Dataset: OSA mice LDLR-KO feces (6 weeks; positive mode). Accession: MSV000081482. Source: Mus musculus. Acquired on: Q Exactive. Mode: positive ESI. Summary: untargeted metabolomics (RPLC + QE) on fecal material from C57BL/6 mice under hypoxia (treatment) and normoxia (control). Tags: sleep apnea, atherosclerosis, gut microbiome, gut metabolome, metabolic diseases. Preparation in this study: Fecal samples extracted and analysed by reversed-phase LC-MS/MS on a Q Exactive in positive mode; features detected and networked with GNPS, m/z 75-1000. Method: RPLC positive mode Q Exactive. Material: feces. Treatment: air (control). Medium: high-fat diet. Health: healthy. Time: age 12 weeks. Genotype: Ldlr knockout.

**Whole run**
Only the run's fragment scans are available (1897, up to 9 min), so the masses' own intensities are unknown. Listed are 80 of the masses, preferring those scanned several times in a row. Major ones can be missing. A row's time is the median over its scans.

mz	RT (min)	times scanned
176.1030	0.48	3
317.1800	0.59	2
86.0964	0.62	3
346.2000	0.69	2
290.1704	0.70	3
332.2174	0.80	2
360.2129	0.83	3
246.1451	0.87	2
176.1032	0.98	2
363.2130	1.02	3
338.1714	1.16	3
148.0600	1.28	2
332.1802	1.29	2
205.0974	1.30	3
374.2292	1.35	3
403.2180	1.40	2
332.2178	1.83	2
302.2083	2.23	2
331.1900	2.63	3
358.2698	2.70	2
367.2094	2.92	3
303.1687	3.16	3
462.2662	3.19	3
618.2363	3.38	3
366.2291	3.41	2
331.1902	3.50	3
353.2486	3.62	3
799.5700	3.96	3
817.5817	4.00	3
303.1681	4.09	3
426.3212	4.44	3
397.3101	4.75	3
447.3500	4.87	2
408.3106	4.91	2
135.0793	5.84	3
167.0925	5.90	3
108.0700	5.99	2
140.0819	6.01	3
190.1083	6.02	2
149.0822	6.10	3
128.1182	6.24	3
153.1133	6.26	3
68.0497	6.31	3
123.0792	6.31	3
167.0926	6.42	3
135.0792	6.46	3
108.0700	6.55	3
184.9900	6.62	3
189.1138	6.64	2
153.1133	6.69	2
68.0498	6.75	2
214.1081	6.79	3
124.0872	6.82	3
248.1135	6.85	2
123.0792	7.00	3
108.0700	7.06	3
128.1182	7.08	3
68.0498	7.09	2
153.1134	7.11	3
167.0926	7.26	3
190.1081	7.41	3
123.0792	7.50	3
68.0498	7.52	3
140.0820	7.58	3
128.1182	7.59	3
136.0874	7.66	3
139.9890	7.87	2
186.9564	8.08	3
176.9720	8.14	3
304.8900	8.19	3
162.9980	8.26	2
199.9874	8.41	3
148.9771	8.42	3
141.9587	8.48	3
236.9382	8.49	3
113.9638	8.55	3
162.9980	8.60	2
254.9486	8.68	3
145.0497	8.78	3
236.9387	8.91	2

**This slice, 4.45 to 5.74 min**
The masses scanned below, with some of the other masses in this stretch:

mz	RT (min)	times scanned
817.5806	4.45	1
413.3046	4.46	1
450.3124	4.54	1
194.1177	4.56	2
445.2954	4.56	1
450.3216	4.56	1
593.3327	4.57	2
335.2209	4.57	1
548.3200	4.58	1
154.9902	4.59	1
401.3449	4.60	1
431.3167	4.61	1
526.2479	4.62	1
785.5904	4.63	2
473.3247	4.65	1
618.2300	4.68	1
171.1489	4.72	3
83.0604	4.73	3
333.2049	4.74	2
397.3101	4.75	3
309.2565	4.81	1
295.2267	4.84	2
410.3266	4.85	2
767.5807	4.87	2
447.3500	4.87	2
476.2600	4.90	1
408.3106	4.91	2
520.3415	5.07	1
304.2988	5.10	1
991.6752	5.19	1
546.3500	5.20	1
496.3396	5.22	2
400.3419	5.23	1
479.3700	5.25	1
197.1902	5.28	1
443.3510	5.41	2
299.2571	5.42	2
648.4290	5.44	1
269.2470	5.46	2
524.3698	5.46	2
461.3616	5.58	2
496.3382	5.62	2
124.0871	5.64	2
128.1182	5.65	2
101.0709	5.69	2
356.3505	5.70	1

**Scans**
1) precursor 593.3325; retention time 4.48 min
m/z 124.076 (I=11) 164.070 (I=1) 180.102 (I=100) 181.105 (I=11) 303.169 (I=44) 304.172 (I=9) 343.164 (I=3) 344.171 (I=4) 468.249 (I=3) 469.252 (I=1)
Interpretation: [M+H]+ of C33H44N4O6; best candidate, uncertain: Urobilinogen, CCC1=C(C)C(Cc2[nH]c(Cc3[nH]c(CC4NC(=O)C(C)=C4CC)c(C)c3CCC(=O)O)c(CCC(=O)O)c2C)NC1=O. Class: Tetrapyrroles and derivatives.
Assigned peaks:
  124.076: C7H10NO+
  180.102: C10H14NO2+
  303.169: C17H23N2O3+
Chance of each structure for C33H44N4O6 [M+H]+:
  Urobilinogen, CCC1=C(C)C(Cc2[nH]c(Cc3[nH]c(CC4NC(=O)C(C)=C4CC)c(C)c3CCC(=O)O)c(CCC(=O)O)c2C)NC1=O 65%
  CCC1=C(C)C(Cc2[nH]c(Cc3[nH]c(CC4NC(=O)C(CC)=C4C)c(C)c3CCC(=O)O)c(CCC(=O)O)c2C)NC1=O 6%
  none of these 29%

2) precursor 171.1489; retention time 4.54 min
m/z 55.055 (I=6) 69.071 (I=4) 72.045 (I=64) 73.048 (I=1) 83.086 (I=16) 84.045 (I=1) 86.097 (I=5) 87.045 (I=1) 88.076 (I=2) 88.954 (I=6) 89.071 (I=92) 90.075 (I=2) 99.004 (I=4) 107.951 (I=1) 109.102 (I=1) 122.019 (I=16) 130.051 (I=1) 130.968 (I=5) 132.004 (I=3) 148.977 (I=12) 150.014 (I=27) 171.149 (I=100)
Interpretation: [M+H]+ of C9H18N2O; best candidate, uncertain: 3-Cyclohexyl-1,1-dimethylurea, CN(C)C(=O)NC1CCCCC1. Class: Organic carbonic acids and derivatives.
Assigned peaks:
  55.055: C4H7+
  69.071: C5H9+
  72.045: C3H6NO+ loss of C6H13N
  83.086: C6H11+ loss of C3H8N2O
  86.097: C5H12N+ loss of C4H7NO
  89.071: C3H9N2O+ loss of C6H10
  171.149: precursor
Chance of each structure for C9H18N2O [M+H]+:
  3-Cyclohexyl-1,1-dimethylurea, CN(C)C(=O)NC1CCCCC1 63%
  none of these 37%

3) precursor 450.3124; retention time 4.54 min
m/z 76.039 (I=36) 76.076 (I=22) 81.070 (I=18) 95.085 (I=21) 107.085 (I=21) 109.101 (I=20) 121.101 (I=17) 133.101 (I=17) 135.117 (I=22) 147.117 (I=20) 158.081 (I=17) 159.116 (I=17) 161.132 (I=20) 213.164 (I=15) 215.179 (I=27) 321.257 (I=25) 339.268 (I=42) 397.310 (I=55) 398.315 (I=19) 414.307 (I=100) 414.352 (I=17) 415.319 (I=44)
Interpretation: By mass alone: 161.132 C12H17+, 159.116 C12H15+, 147.117 C11H15+, 135.117 C10H15+, 133.101 C10H13+, 121.101 C9H13+, 109.101 C8H13+, 107.085 C8H11+, 95.085 C7H11+, 81.070 C6H9+, 76.076 C3H10NO+, 76.039 C2H6NO2+.

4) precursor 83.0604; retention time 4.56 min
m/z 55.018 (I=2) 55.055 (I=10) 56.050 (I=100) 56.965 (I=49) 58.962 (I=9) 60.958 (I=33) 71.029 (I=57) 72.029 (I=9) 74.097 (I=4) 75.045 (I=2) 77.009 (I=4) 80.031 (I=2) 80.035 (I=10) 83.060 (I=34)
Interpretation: Ion formula C4H7N2+; adduct and structure open. This scan alone may not settle the call.

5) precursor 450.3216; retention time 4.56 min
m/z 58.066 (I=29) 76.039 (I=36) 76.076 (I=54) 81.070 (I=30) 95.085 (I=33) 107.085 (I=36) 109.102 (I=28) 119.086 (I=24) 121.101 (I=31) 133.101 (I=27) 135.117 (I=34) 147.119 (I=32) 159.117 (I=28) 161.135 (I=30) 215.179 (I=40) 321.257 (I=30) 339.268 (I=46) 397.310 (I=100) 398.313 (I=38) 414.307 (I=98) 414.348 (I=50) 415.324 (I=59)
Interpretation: Ion formula C26H44NO5+; adduct and structure open. Class: Steroids and steroid derivatives.
Assigned peaks:
  58.066: C3H8N+
  76.039: C2H6NO2+
  76.076: C3H10NO+
  81.070: C6H9+
  95.085: C7H11+
  107.085: C8H11+
  119.086: C9H11+
  121.101: C9H13+
  133.101: C10H13+
  135.117: C10H15+
  159.117: C12H15+
  215.179: C16H23+
  321.257: C24H33+
  339.268: C24H35O+

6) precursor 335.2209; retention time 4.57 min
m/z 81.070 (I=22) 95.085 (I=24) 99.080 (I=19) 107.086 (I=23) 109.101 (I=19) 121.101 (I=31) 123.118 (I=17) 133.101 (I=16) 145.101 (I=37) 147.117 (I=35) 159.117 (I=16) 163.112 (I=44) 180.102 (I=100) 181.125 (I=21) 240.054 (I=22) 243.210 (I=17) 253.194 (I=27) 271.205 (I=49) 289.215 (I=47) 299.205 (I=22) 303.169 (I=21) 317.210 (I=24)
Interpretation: Ion C20H31O4+, likely [M+H]+ of C20H30O4; structure open.
Assigned peaks:
  81.070: C6H9+
  95.085: C7H11+
  99.080: C6H11O+
  107.086: C8H11+
  109.101: C8H13+
  121.101: C9H13+
  133.101: C10H13+
  145.101: C11H13+
  147.117: C11H15+
  159.117: C12H15+
  163.112: C11H15O+
  243.210: C18H27+ loss of C2H4O4
  253.194: C19H25+
  271.205: C19H27O+ loss of CH2O2 + H2O
  289.215: C19H29O2+ loss of CH2O2
  317.210: C20H29O3+ loss of H2O
Chance of each structure for C20H30O4 [M+H]+:
  C=CC1(C)CC(O)C2(CCC3C(C)(C(=O)O)CCCC3(C)C2=O)C1 13%
  CC1(C(=O)O)CCCC2(C)C3CCC4CC3(CCC12)CC4C(=O)O 6%
  CC(C)C1=CC23CCC4C(C)(C(=O)O)CCCC4(C)C2CC1OO3 5%
  CC1C(=O)C23CCC4C(C)(C(=O)O)CCCC4(C)C2(O)CCC1C3 4%
  Agathic acid, C=C1CCC2C(C)(C(=O)O)CCCC2(C)C1CCC(C)=CC(=O)O 3%
  none of these 69%

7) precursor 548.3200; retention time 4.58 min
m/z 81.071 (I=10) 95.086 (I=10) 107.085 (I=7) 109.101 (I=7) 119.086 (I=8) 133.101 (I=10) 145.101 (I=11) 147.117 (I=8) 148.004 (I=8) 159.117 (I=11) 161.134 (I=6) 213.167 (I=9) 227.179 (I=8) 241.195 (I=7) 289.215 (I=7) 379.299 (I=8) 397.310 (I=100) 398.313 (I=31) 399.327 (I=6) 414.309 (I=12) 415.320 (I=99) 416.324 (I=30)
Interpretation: Ion C27H50NO8S+, likely [M+NH4]+ of C27H46O8S; structure open.

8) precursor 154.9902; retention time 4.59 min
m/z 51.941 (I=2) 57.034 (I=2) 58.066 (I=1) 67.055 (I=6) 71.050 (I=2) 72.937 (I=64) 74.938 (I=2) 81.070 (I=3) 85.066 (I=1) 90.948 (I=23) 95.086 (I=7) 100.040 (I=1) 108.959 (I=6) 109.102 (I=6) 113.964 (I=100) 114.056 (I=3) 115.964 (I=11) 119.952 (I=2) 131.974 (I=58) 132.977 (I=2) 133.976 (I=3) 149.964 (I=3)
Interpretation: Reads as inorganic or metal-containing ion.

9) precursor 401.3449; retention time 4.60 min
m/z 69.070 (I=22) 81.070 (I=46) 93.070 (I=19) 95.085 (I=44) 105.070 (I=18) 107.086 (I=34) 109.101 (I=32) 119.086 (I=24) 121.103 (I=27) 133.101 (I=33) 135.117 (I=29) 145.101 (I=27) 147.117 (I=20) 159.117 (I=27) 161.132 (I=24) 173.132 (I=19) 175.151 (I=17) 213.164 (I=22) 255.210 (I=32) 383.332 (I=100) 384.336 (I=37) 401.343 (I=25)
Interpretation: By mass alone: 173.132 C13H17+, 161.132 C12H17+, 159.117 C12H15+, 147.117 C11H15+, 145.101 C11H13+, 135.117 C10H15+, 133.101 C10H13+, 119.086 C9H11+, 109.101 C8H13+, 107.086 C8H11+, 105.070 C8H9+, 95.085 C7H11+, 93.070 C7H9+, 81.070 C6H9+, 69.070 C5H9+.

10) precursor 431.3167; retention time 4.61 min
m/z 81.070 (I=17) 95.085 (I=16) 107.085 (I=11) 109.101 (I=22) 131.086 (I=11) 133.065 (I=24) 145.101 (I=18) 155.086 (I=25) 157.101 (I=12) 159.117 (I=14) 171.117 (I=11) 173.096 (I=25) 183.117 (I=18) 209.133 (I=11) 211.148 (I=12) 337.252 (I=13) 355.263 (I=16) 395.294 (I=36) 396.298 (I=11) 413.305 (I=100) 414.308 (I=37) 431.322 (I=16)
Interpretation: Ion formula C27H43O4+; adduct and structure open. This scan alone may not settle the call.
Assigned peaks:
  81.070: C6H9+
  95.085: C7H11+
  107.085: C8H11+
  109.101: C8H13+
  131.086: C10H11+
  133.065: C9H9O+
  145.101: C11H13+
  155.086: C12H11+
  157.101: C12H13+
  159.117: C12H15+
  171.117: C13H15+
  173.096: C12H13O+
  183.117: C14H15+
  209.133: C16H17+
  211.148: C16H19+
  337.252: C24H33O+
  355.263: C24H35O2+ loss of C3H8O2
  395.294: C27H39O2+ loss of 2 H2O
  413.305: C27H41O3+ loss of H2O

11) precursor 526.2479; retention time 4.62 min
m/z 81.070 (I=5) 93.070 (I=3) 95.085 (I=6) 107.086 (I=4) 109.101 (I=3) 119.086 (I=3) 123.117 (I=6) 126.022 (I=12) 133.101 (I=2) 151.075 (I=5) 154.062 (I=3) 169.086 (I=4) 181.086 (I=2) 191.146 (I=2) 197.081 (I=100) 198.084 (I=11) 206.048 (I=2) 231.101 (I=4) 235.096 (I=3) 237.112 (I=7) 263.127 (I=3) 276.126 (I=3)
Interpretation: By mass alone: 123.117 C9H15+, 95.085 C7H11+.

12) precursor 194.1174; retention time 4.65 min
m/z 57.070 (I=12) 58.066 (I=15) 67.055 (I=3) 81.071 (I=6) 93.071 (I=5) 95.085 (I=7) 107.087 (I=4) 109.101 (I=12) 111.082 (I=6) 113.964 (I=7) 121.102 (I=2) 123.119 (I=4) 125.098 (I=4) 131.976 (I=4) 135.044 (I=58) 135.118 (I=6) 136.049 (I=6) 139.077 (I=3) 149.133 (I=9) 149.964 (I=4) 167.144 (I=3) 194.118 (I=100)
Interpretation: Ion C11H16NO2+, likely [M]+ of C11H16NO2; structure open.
Assigned peaks:
  57.070: C4H9+
  58.066: C3H8N+
  67.055: C5H7+
  81.071: C6H9+
  93.071: C7H9+
  95.085: C7H11+ loss of C4H5NO2
  109.101: C8H13+ loss of C3H3NO2
  111.082: C7H11O+ loss of C4H5NO
  135.044: C8H7O2+ loss of C3H9N
  139.077: C8H11O2+ loss of C3H5N
  194.118: precursor
Chance of each structure for C11H16NO2 [M]+:
  (4-carboxyphenyl)methyl-trimethylazanium, C[N+](C)(C)Cc1ccc(C(=O)O)cc1 46%
  none of these 54%

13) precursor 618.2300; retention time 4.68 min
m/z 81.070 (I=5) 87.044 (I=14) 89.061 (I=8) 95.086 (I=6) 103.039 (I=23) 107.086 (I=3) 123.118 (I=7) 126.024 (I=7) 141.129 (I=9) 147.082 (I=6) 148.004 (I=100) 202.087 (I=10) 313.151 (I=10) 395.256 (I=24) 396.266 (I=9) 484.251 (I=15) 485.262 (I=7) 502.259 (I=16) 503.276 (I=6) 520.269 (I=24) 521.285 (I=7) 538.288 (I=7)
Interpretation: By mass alone: 103.039 C4H7O3+, 95.086 C7H11+, 89.061 C4H9O2+, 87.044 C4H7O2+, 81.070 C6H9+.

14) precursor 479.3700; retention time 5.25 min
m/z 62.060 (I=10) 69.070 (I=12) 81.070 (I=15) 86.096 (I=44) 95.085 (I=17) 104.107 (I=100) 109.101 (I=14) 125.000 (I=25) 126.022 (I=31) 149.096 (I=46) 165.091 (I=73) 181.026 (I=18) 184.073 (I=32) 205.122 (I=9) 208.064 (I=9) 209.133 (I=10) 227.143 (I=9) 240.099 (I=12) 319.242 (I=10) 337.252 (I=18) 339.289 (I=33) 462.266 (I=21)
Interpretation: By mass alone: 109.101 C8H13+, 104.107 C5H14NO+, 95.085 C7H11+, 86.096 C5H12N+, 81.070 C6H9+, 69.070 C5H9+, 62.060 C2H8NO+. Commonly read as 104.107 (choline), though other structures fit.

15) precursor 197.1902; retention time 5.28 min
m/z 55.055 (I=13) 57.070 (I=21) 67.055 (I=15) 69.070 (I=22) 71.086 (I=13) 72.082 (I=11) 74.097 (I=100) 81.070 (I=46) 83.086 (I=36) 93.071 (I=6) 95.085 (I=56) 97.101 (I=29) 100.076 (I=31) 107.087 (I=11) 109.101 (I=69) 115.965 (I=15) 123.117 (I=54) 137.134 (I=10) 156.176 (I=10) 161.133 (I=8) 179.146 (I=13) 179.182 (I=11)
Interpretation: Ion formula C13H25O+; adduct and structure open.
Assigned peaks:
  55.055: C4H7+
  57.070: C4H9+
  67.055: C5H7+
  69.070: C5H9+
  71.086: C5H11+
  81.070: C6H9+
  83.086: C6H11+
  93.071: C7H9+
  95.085: C7H11+
  97.101: C7H13+
  107.087: C8H11+
  109.101: C8H13+ loss of C5H12O
  123.117: C9H15+ loss of C4H10O
  137.134: C10H17+ loss of C3H8O

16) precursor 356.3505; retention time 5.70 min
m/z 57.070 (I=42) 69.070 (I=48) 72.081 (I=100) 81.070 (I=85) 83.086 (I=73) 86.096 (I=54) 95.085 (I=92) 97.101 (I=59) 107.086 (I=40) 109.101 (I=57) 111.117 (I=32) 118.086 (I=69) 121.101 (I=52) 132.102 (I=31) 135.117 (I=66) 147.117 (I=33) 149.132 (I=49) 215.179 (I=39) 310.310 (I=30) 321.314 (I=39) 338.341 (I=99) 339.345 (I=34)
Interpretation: Tentative composition C22H46NO2+. This scan alone may not settle the call.
Assigned peaks:
  57.070: C4H9+
  69.070: C5H9+
  72.081: C4H10N+
  81.070: C6H9+
  83.086: C6H11+
  86.096: C5H12N+
  95.085: C7H11+
  97.101: C7H13+
  107.086: C8H11+
  109.101: C8H13+
  111.117: C8H15+
  118.086: C5H12NO2+
  121.101: C9H13+
  132.102: C6H14NO2+
  135.117: C10H15+
  147.117: C11H15+
  149.132: C11H17+
  310.310: C20H40NO+ loss of C2H6O
  321.314: C22H41O+ loss of H2O + NH3
  338.341: C22H44NO+ loss of H2O

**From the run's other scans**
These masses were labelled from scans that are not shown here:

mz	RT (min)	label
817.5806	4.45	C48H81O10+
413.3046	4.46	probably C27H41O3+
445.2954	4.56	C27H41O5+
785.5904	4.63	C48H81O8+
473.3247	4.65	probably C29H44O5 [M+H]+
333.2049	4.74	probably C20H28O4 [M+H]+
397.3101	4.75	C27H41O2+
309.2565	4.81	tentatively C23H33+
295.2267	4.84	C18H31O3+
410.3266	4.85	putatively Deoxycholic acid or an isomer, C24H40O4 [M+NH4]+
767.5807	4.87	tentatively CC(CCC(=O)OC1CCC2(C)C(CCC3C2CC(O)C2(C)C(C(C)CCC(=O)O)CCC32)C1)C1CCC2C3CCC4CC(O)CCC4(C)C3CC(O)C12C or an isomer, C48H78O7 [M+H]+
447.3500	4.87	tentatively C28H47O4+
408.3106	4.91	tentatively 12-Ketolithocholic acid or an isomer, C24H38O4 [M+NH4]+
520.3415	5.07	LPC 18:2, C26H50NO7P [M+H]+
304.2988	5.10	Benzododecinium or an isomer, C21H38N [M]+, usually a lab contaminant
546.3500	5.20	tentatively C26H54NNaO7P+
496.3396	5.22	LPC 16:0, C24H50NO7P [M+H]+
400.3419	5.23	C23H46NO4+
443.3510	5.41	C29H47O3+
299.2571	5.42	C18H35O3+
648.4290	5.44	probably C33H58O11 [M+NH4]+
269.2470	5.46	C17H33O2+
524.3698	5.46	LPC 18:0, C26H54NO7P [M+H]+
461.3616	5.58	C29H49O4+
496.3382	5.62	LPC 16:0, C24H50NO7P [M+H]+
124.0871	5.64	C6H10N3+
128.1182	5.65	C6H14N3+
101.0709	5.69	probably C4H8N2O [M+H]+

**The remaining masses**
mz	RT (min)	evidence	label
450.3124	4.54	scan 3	unassigned
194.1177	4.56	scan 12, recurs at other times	probably C11H16NO2 [M]+ (perhaps background, or a peak's tail)
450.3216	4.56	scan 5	C26H44NO5+
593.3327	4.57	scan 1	tentatively Urobilinogen, C33H44N4O6 [M+H]+
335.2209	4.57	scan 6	probably C20H30O4 [M+H]+
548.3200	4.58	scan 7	probably C27H46O8S [M+NH4]+
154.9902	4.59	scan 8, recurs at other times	probably an inorganic or metal-containing ion (perhaps background, or a peak's tail)
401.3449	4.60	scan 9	unassigned
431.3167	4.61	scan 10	probably C27H43O4+
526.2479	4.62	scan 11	unassigned
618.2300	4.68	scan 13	unassigned
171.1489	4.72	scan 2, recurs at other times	tentatively 3-Cyclohexyl-1,1-dimethylurea, C9H18N2O [M+H]+ (perhaps background, or a peak's tail)
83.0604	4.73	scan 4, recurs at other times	probably C4H7N2+ (perhaps background, or a peak's tail)
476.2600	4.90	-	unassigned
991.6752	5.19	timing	probably [2M+H]+ of the molecule that gives 496.3396 (LPC 16:0)
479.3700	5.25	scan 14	unassigned
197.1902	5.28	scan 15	C13H25O+
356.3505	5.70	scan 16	tentatively C22H46NO2+

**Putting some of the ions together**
- At 5.22 min, 2 masses probably come from one molecule, LPC 16:0 (C24H50NO7P): 496.3396 [M+H]+ and 991.6752 [2M+H]+.